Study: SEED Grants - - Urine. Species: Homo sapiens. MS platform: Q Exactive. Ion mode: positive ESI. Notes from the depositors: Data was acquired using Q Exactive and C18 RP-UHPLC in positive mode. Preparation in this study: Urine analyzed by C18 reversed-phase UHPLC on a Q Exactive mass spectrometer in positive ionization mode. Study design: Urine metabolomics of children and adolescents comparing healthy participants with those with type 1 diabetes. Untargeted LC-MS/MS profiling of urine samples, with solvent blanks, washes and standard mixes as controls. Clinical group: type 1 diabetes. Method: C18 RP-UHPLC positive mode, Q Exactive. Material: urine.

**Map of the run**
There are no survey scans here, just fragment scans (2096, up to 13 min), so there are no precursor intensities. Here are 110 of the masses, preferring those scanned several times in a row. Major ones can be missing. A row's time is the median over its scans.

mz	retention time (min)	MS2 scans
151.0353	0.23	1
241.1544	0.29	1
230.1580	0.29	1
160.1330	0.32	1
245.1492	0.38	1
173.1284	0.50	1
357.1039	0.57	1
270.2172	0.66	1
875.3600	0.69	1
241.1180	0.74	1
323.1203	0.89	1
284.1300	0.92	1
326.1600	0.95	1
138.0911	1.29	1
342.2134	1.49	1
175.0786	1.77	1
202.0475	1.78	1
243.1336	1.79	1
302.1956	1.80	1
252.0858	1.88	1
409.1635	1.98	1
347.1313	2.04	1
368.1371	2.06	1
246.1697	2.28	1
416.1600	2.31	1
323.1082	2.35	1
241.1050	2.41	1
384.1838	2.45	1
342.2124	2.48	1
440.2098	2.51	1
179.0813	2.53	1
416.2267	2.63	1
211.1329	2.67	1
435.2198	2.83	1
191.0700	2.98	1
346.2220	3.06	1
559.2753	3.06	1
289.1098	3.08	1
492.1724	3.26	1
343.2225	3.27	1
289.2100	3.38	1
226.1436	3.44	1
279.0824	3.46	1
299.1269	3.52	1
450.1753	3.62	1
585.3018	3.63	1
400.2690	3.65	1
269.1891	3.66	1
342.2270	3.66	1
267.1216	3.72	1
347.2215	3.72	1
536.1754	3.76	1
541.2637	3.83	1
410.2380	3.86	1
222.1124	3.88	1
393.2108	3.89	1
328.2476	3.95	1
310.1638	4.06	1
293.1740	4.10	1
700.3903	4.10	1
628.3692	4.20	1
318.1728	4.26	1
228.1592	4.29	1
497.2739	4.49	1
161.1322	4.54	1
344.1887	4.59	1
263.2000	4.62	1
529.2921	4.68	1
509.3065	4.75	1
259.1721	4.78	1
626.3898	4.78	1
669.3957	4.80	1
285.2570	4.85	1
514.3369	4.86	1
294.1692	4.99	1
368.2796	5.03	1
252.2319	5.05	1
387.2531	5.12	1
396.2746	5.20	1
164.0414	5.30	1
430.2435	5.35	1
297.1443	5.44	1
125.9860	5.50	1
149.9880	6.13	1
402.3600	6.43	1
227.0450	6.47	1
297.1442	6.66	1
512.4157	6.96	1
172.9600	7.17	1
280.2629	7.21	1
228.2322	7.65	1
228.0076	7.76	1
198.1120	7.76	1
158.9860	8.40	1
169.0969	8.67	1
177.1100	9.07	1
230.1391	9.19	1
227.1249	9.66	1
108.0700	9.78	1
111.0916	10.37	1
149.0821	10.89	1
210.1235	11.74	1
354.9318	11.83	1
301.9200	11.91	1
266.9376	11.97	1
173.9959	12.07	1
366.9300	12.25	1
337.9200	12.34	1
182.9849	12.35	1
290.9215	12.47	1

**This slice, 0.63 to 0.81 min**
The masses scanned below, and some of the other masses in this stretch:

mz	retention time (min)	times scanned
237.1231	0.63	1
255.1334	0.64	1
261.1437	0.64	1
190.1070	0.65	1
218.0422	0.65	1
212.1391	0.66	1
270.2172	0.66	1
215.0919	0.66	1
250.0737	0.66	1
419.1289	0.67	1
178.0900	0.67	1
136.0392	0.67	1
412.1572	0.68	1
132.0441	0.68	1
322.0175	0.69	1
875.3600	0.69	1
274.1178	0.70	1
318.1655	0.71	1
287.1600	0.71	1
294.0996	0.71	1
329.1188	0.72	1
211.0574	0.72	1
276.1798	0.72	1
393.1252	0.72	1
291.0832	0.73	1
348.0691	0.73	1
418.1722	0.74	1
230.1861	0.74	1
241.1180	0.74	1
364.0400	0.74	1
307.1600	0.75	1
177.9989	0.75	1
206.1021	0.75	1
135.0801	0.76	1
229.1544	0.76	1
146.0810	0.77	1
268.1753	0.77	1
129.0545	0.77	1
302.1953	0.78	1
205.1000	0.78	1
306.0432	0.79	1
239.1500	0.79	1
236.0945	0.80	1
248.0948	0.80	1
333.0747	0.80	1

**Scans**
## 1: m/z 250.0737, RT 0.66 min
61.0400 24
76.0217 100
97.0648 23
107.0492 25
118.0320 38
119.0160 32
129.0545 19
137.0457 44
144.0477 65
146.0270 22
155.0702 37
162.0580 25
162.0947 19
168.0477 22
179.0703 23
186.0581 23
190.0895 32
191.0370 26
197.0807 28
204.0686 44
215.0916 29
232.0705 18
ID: C9H16NO5S+; most likely C9H15NO5S as [M+H]+. No structure assigned.
Peak assignments:
  m/z 76.0217 C2H6NS+
  m/z 97.0648 C6H9O+
  m/z 107.0492 C7H7O+
  m/z 118.0320 C4H8NOS+
  m/z 119.0160 C4H7O2S+
  m/z 129.0545 C6H9O3+
  m/z 144.0477 C6H10NOS+
  m/z 146.0270 C5H8NO2S+
  m/z 155.0702 C8H11O3+ loss of CH5NO2S
  m/z 162.0580 C6H12NO2S+ loss of C3H4O3
  m/z 162.0947 C7H16NOS+ loss of C2O4
  m/z 168.0477 C8H10NOS+
  m/z 186.0581 C8H12NO2S+ loss of CH2O2 + H2O
  m/z 191.0370 C7H11O4S+ loss of C2H5NO
  m/z 204.0686 C8H14NO3S+ loss of CH2O2

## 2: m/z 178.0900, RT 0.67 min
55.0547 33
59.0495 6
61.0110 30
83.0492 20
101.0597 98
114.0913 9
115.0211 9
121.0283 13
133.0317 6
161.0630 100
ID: Ion formula C7H16NO2S+; adduct and structure open.
Peak assignments:
  m/z 55.0547 C4H7+
  m/z 59.0495 C3H7O+
  m/z 61.0110 C2H5S+
  m/z 83.0492 C5H7O+
  m/z 101.0597 C5H9O2+ loss of C2H7NS
  m/z 114.0913 C6H12NO+ loss of CH4OS
  m/z 115.0211 C5H7OS+
  m/z 133.0317 C5H9O2S+ loss of C2H7N
  m/z 161.0630 C7H13O2S+ loss of NH3

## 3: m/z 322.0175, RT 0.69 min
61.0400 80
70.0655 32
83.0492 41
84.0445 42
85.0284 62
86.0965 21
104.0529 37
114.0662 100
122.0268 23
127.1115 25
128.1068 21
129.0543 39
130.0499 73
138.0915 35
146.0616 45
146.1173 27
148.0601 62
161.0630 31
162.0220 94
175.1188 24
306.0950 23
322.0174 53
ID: Best ion formula, uncertain: C9H17KNO5S2+. Another ion of the same compound would help confirm this.
Peak assignments:
  m/z 70.0655 C4H8N+
  m/z 83.0492 C5H7O+
  m/z 84.0445 C4H6NO+
  m/z 85.0284 C4H5O2+
  m/z 86.0965 C5H12N+
  m/z 104.0529 C4H10NS+
  m/z 122.0268 C3H8NO2S+
  m/z 127.1115 C8H15O+
  m/z 128.1068 C7H14NO+
  m/z 129.0543 C6H9O3+
  m/z 130.0499 C5H8NO3+
  m/z 138.0915 C8H12NO+
  m/z 146.1173 C7H16NO2+
  m/z 148.0601 C5H10NO4+
  m/z 161.0630 C7H13O2S+
  m/z 162.0220 C5H8NO3S+
  m/z 322.0174 C9H17KNO5S2+ (precursor)

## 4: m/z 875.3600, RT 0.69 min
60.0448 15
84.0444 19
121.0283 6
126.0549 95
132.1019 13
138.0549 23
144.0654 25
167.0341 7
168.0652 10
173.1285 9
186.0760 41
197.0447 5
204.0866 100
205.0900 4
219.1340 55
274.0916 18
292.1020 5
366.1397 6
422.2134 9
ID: Best ion formula, uncertain: C34H59N4O22+.
Peak assignments:
  m/z 60.0448 C2H6NO+
  m/z 84.0444 C4H6NO+
  m/z 121.0283 C7H5O2+
  m/z 126.0549 C6H8NO2+
  m/z 132.1019 C6H14NO2+
  m/z 138.0549 C7H8NO2+
  m/z 144.0654 C6H10NO3+
  m/z 167.0341 C8H7O4+
  m/z 168.0652 C8H10NO3+
  m/z 173.1285 C8H17N2O2+
  m/z 186.0760 C8H12NO4+
  m/z 197.0447 C9H9O5+
  m/z 204.0866 C8H14NO5+
  m/z 219.1340 C9H19N2O4+
  m/z 274.0916 C11H16NO7+
  m/z 292.1020 C11H18NO8+
  m/z 366.1397 C14H24NO10+
  m/z 422.2134 C17H32N3O9+

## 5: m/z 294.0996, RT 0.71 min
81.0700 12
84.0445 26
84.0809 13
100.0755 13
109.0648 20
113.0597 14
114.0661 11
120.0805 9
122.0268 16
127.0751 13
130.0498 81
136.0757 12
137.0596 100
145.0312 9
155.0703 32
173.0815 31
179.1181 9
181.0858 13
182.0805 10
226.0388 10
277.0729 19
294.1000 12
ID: C11H20NO6S+; most likely C11H19NO6S as [M+H]+. No structure assigned. A better scan would help confirm this.
Peak assignments:
  m/z 81.0700 C6H9+
  m/z 84.0445 C4H6NO+
  m/z 84.0809 C5H10N+
  m/z 100.0755 C5H10NO+
  m/z 109.0648 C7H9O+
  m/z 113.0597 C6H9O2+
  m/z 120.0805 C8H10N+
  m/z 122.0268 C3H8NO2S+
  m/z 127.0751 C7H11O2+
  m/z 130.0498 C5H8NO3+
  m/z 136.0757 C8H10NO+
  m/z 137.0596 C8H9O2+
  m/z 145.0312 C6H9O2S+
  m/z 155.0703 C8H11O3+
  m/z 173.0815 C8H13O4+
  m/z 181.0858 C10H13O3+
  m/z 182.0805 C9H12NO3+
  m/z 226.0388 C6H12NO6S+ loss of C5H8
  m/z 277.0729 C11H17O6S+ loss of NH3
  m/z 294.1000 C11H20NO6S+ (precursor)

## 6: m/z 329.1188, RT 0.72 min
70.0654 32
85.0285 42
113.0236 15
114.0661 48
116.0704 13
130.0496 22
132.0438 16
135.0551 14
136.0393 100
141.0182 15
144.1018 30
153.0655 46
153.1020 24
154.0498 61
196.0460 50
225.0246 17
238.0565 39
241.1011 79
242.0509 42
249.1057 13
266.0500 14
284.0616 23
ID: Precursor loses C2H7N to 284.0616, C3H9NO2 to 238.0565. By mass alone: 130.0496 C5H8NO3+, 116.0704 C5H10NO2+, 114.0661 C4H8N3O+, 113.0236 C5H5O3+, 85.0285 C4H5O2+, 70.0654 C4H8N+. Possible markers: 70.0654 (proline immonium).

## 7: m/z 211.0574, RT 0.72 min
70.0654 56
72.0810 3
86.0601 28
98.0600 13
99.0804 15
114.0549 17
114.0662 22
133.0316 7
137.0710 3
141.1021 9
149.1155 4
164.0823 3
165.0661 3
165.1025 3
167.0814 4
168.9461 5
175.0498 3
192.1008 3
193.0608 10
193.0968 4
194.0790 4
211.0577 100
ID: By mass alone: 137.0710 C7H9N2O+, 114.0662 C4H8N3O+, 99.0804 C6H11O+.

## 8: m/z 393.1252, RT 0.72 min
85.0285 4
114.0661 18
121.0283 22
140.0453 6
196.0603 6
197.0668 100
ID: Possibly a dimer of the ion at 197.0668. By mass alone: 140.0453 C5H6N3O2+, 114.0661 C4H8N3O+. Formula candidates: C13H21N4O10+, score 0.17.

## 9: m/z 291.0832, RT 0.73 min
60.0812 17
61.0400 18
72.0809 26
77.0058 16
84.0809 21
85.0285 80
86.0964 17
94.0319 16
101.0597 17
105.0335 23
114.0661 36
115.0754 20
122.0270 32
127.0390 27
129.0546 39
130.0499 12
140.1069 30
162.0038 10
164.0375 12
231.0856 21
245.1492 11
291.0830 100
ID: By mass alone: 130.0499 C5H8NO3+, 129.0546 C6H9O3+, 127.0390 C6H7O3+, 115.0754 C6H11O2+, 114.0661 C4H8N3O+, 101.0597 C5H9O2+, 86.0964 C5H12N+, 85.0285 C4H5O2+, 84.0809 C5H10N+, 72.0809 C4H10N+, 60.0812 C3H10N+. Possible markers: 86.0964 (leucine or isoleucine immonium), 85.0285 (the acylcarnitine marker), 84.0809 (lysine or pipecolate immonium).

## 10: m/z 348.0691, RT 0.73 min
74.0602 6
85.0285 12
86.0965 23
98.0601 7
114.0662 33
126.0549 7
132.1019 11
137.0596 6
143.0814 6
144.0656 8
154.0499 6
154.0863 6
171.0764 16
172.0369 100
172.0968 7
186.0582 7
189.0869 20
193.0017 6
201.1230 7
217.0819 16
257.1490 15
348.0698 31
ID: Best ion formula, uncertain: C14H15NNaO8+. A better scan would help confirm this.

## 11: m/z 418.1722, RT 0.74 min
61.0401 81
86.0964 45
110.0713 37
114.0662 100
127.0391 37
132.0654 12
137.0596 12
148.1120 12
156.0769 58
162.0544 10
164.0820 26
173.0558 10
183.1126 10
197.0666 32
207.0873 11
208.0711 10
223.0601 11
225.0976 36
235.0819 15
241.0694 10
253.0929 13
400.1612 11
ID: C19H24N5O6+; most likely C19H23N5O6 as [M+H]+. No structure assigned.
Peak assignments:
  m/z 86.0964 C5H12N+
  m/z 110.0713 C5H8N3+
  m/z 114.0662 C4H8N3O+
  m/z 127.0391 C6H7O3+
  m/z 132.0654 C5H10NO3+
  m/z 137.0596 C8H9O2+
  m/z 148.1120 C10H14N+
  m/z 156.0769 C6H10N3O2+
  m/z 162.0544 C9H8NO2+
  m/z 164.0820 C8H10N3O+
  m/z 173.0558 C6H9N2O4+
  m/z 183.1126 C9H15N2O2+
  m/z 197.0666 C7H9N4O3+
  m/z 207.0873 C9H11N4O2+
  m/z 208.0711 C9H10N3O3+
  m/z 223.0601 C11H11O5+
  m/z 225.0976 C9H13N4O3+
  m/z 235.0819 C10H11N4O3+
  m/z 253.0929 C10H13N4O4+
  m/z 400.1612 C19H22N5O5+ loss of H2O
Chance of each structure for C19H23N5O6 [M+H]+:
  NC(CC(=O)O)C(=O)NC(Cc1cnc[nH]1)C(=O)NC(Cc1ccccc1)C(=O)O (0.43)
  NC(CC(=O)O)C(=O)NC(Cc1ccccc1)C(=O)NC(Cc1cnc[nH]1)C(=O)O (0.03)
  not listed (0.54)

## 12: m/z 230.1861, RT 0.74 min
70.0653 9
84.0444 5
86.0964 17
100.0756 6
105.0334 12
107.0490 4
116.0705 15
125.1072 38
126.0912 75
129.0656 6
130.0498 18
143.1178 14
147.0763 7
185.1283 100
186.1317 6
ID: Best ion formula, uncertain: C11H24N3O2+.
Peak assignments:
  m/z 70.0653 C4H8N+
  m/z 84.0444 C4H6NO+
  m/z 86.0964 C5H12N+
  m/z 100.0756 C5H10NO+
  m/z 105.0334 C7H5O+
  m/z 107.0490 C7H7O+
  m/z 116.0705 C5H10NO2+
  m/z 125.1072 C7H13N2+
  m/z 126.0912 C7H12NO+
  m/z 129.0656 C5H9N2O2+
  m/z 143.1178 C7H15N2O+ loss of C4H9NO
  m/z 185.1283 C9H17N2O2+ loss of C2H7N

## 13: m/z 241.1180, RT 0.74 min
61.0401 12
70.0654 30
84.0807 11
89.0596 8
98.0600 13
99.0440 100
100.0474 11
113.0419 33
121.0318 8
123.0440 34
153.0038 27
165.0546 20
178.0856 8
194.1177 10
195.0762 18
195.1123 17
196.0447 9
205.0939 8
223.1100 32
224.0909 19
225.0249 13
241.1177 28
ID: C11H17N2O4+; most likely C11H16N2O4 as [M+H]+. No structure assigned.
Peak assignments:
  m/z 70.0654 C4H8N+
  m/z 84.0807 C5H10N+
  m/z 89.0596 C4H9O2+
  m/z 98.0600 C5H8NO+
  m/z 99.0440 C5H7O2+
  m/z 123.0440 C7H7O2+
  m/z 165.0546 C9H9O3+ loss of C2H8N2O
  m/z 178.0856 C10H12NO2+ loss of CH5NO2
  m/z 195.0762 C9H11N2O3+ loss of C2H6O
  m/z 195.1123 C10H15N2O2+ loss of CH2O2
  m/z 224.0909 C11H14NO4+ loss of NH3
  m/z 241.1177 C11H17N2O4+ (precursor)

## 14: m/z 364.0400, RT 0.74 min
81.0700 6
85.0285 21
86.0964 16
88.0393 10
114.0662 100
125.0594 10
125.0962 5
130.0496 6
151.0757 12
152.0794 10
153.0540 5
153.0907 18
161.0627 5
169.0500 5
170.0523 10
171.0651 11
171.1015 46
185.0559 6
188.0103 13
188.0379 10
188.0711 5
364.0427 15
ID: By mass alone: 151.0757 C9H11O2+, 130.0496 C5H8NO3+, 125.0962 C8H13O+, 125.0594 C7H9O2+, 114.0662 C4H8N3O+, 88.0393 C3H6NO2+, 86.0964 C5H12N+, 85.0285 C4H5O2+, 81.0700 C6H9+. Possible markers: 86.0964 (leucine or isoleucine immonium).

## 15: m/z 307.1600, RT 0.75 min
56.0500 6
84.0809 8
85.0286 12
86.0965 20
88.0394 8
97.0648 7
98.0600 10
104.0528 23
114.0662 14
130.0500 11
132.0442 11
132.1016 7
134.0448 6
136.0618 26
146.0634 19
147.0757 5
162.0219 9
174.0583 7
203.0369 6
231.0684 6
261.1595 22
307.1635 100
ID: By mass alone: 147.0757 C5H11N2O3+, 136.0618 C5H6N5+, 130.0500 C5H8NO3+, 114.0662 C4H8N3O+, 98.0600 C5H8NO+, 97.0648 C6H9O+, 88.0394 C3H6NO2+, 86.0965 C5H12N+, 85.0286 C4H5O2+, 84.0809 C5H10N+, 56.0500 C3H6N+. Possible markers: 136.0618 (protonated adenine), 86.0965 (leucine or isoleucine immonium), 84.0809 (lysine or pipecolate immonium).

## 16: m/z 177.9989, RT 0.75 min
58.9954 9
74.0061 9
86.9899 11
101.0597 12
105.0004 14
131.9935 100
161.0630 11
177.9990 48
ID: Ion formula C5H8NO2S2+; adduct and structure open. Class: Carboxylic acids and derivatives.
Peak assignments:
  m/z 58.9954 C2H3S+
  m/z 74.0061 C2H4NS+
  m/z 86.9899 C3H3OS+ loss of C2H5NOS
  m/z 105.0004 C3H5O2S+ loss of C2H3NS
  m/z 131.9935 C4H6NS2+ loss of CH2O2
  m/z 177.9990 C5H8NO2S2+ (precursor)

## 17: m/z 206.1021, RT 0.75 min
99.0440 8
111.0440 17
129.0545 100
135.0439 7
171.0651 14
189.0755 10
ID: Ion formula C8H16NO5+; adduct and structure open.
Peak assignments:
  m/z 99.0440 C5H7O2+
  m/z 111.0440 C6H7O2+
  m/z 129.0545 C6H9O3+ loss of C2H7NO2
  m/z 135.0439 C8H7O2+
  m/z 171.0651 C8H11O4+ loss of H2O + NH3
  m/z 189.0755 C8H13O5+ loss of NH3

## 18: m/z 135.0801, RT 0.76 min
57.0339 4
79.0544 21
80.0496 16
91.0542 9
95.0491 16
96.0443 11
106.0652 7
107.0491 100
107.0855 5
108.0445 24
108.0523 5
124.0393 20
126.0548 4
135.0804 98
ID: Ion formula C9H11O+; adduct and structure open.
Peak assignments:
  m/z 57.0339 C3H5O+ loss of C6H6
  m/z 79.0544 C6H7+ loss of C3H4O
  m/z 91.0542 C7H7+ loss of C2H4O
  m/z 95.0491 C6H7O+ loss of C3H4
  m/z 107.0491 C7H7O+ loss of C2H4
  m/z 107.0855 C8H11+ loss of CO
  m/z 135.0804 C9H11O+ (precursor)

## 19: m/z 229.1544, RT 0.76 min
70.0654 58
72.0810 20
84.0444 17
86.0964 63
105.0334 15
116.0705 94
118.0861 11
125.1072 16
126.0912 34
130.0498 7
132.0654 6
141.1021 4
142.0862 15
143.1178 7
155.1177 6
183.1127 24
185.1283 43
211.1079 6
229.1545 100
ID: C11H21N2O3+; most likely C11H20N2O3 as [M+H]+. No structure assigned.
Peak assignments:
  m/z 70.0654 C4H8N+
  m/z 72.0810 C4H10N+
  m/z 84.0444 C4H6NO+
  m/z 86.0964 C5H12N+
  m/z 105.0334 C7H5O+
  m/z 116.0705 C5H10NO2+
  m/z 118.0861 C5H12NO2+
  m/z 125.1072 C7H13N2+
  m/z 126.0912 C7H12NO+
  m/z 130.0498 C5H8NO3+ loss of C6H13N
  m/z 132.0654 C5H10NO3+ loss of C6H11N
  m/z 141.1021 C7H13N2O+ loss of C4H8O2
  m/z 142.0862 C7H12NO2+ loss of C4H9NO
  m/z 143.1178 C7H15N2O+ loss of C4H6O2
  m/z 155.1177 C8H15N2O+ loss of C3H6O2
  m/z 183.1127 C9H15N2O2+ loss of C2H6O
  m/z 185.1283 C9H17N2O2+ loss of C2H4O
  m/z 229.1545 C11H21N2O3+ (precursor)

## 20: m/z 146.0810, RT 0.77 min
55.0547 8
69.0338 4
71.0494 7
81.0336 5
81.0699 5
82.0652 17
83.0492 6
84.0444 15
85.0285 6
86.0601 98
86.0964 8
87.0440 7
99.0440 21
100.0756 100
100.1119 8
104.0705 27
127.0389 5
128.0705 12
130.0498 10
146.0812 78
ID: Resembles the [M+H]+ spectrum of 3-hydroxybutyroyl 5-aminovaleric acid (CC(O)CC(=O)NCCCCC(=O)O, m/z 204.1230); the precursor differs by -C3H6O. So [M+H]+ of C6H11NO3. The formula is firmer than the structure.
Peak assignments:
  m/z 55.0547 C4H7+ loss of C2H5NO3
  m/z 69.0338 C4H5O+ loss of C2H7NO2
  m/z 82.0652 C5H8N+ loss of CH2O2 + H2O
  m/z 83.0492 C5H7O+ loss of CH5NO2
  m/z 86.0601 C4H8NO+ loss of C2H4O2
  m/z 87.0440 C4H7O2+ loss of C2H5NO
  m/z 100.0756 C5H10NO+ loss of CH2O2
  m/z 104.0705 C4H10NO2+ loss of C2H2O
  m/z 128.0705 C6H10NO2+ loss of H2O
  m/z 130.0498 C5H8NO3+ loss of CH4
  m/z 146.0812 C6H12NO3+ (precursor)

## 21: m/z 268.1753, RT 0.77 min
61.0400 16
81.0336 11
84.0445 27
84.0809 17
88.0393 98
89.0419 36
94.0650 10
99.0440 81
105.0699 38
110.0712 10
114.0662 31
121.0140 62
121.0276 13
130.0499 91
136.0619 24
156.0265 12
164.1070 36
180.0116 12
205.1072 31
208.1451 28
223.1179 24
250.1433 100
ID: Best ion formula, uncertain: C11H26NO6+. This spectrum alone may not be enough to confirm it.
Peak assignments:
  m/z 81.0336 C5H5O+
  m/z 99.0440 C5H7O2+
  m/z 105.0699 C8H9+
  m/z 121.0140 C3H5O5+
  m/z 121.0276 C7H5O2+
  m/z 164.1070 C10H14NO+
  m/z 205.1072 C9H17O5+
  m/z 223.1179 C9H19O6+ loss of C2H7N

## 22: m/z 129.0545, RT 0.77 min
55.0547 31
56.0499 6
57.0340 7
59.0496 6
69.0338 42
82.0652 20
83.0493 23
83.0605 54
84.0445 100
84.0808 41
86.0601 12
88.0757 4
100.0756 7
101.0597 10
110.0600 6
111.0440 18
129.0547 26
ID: Comes out with scan 20, and together they fit one molecule, C6H11NO3, as [M+H]+ there and [M+H-NH3]+ here. Going by this scan only: Precursor loses H2O to 111.0440, CH2O2 to 83.0493, C2H4O2 to 69.0338, C2H2O3 to 55.0547. By mass alone: 111.0440 C6H7O2+, 101.0597 C5H9O2+, 84.0445 C4H6NO+, 83.0605 C4H7N2+, 83.0493 C5H7O+, 69.0338 C4H5O+, 59.0496 C3H7O+, 57.0340 C3H5O+, 56.0499 C3H6N+, 55.0547 C4H7+. Possible markers: 84.0445 (glutamate or glutamine fragment).

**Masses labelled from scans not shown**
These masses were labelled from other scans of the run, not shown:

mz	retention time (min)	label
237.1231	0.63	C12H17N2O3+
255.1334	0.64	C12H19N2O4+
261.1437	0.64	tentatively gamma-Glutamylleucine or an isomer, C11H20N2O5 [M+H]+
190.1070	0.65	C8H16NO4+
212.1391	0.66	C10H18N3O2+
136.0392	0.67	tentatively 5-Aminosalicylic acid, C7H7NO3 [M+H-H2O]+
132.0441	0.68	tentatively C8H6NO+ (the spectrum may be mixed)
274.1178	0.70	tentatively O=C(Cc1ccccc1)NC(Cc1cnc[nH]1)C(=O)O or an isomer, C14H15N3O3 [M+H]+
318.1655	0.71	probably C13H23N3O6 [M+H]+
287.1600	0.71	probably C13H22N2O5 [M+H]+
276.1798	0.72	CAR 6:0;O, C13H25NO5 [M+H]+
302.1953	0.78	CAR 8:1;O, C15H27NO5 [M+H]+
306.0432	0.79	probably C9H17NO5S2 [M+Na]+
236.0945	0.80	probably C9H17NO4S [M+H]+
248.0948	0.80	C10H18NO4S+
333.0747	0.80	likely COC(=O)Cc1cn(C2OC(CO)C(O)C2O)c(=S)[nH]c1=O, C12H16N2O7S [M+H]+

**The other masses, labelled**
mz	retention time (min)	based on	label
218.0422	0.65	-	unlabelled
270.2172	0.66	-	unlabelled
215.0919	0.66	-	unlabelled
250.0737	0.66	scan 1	probably C9H15NO5S [M+H]+
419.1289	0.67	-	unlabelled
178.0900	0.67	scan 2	C7H16NO2S+
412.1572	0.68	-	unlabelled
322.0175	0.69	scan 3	tentatively C9H17KNO5S2+
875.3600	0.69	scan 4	tentatively C34H59N4O22+
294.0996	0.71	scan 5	probably C11H19NO6S [M+H]+
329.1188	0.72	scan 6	unlabelled
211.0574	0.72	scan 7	unlabelled
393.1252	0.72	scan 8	unlabelled
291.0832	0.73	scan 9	unlabelled
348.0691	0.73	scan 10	tentatively C14H15NNaO8+
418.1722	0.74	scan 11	probably C19H23N5O6 [M+H]+
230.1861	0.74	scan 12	tentatively C11H24N3O2+
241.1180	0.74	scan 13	probably C11H16N2O4 [M+H]+
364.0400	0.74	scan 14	unlabelled
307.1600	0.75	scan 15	unlabelled
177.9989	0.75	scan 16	C5H8NO2S2+
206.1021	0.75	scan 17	C8H16NO5+
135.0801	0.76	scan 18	C9H11O+
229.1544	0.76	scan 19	probably C11H20N2O3 [M+H]+
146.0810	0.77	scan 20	probably C6H11NO3 [M+H]+
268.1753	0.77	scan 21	tentatively C11H26NO6+
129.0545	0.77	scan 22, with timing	probably [M+H-NH3]+ of the molecule that gives 146.0810 (C6H11NO3)
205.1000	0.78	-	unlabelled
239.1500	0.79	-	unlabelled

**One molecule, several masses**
- At 0.77 min, 2 masses probably come from one molecule, C6H11NO3: 146.0810 [M+H]+ and 129.0545 [M+H-NH3]+.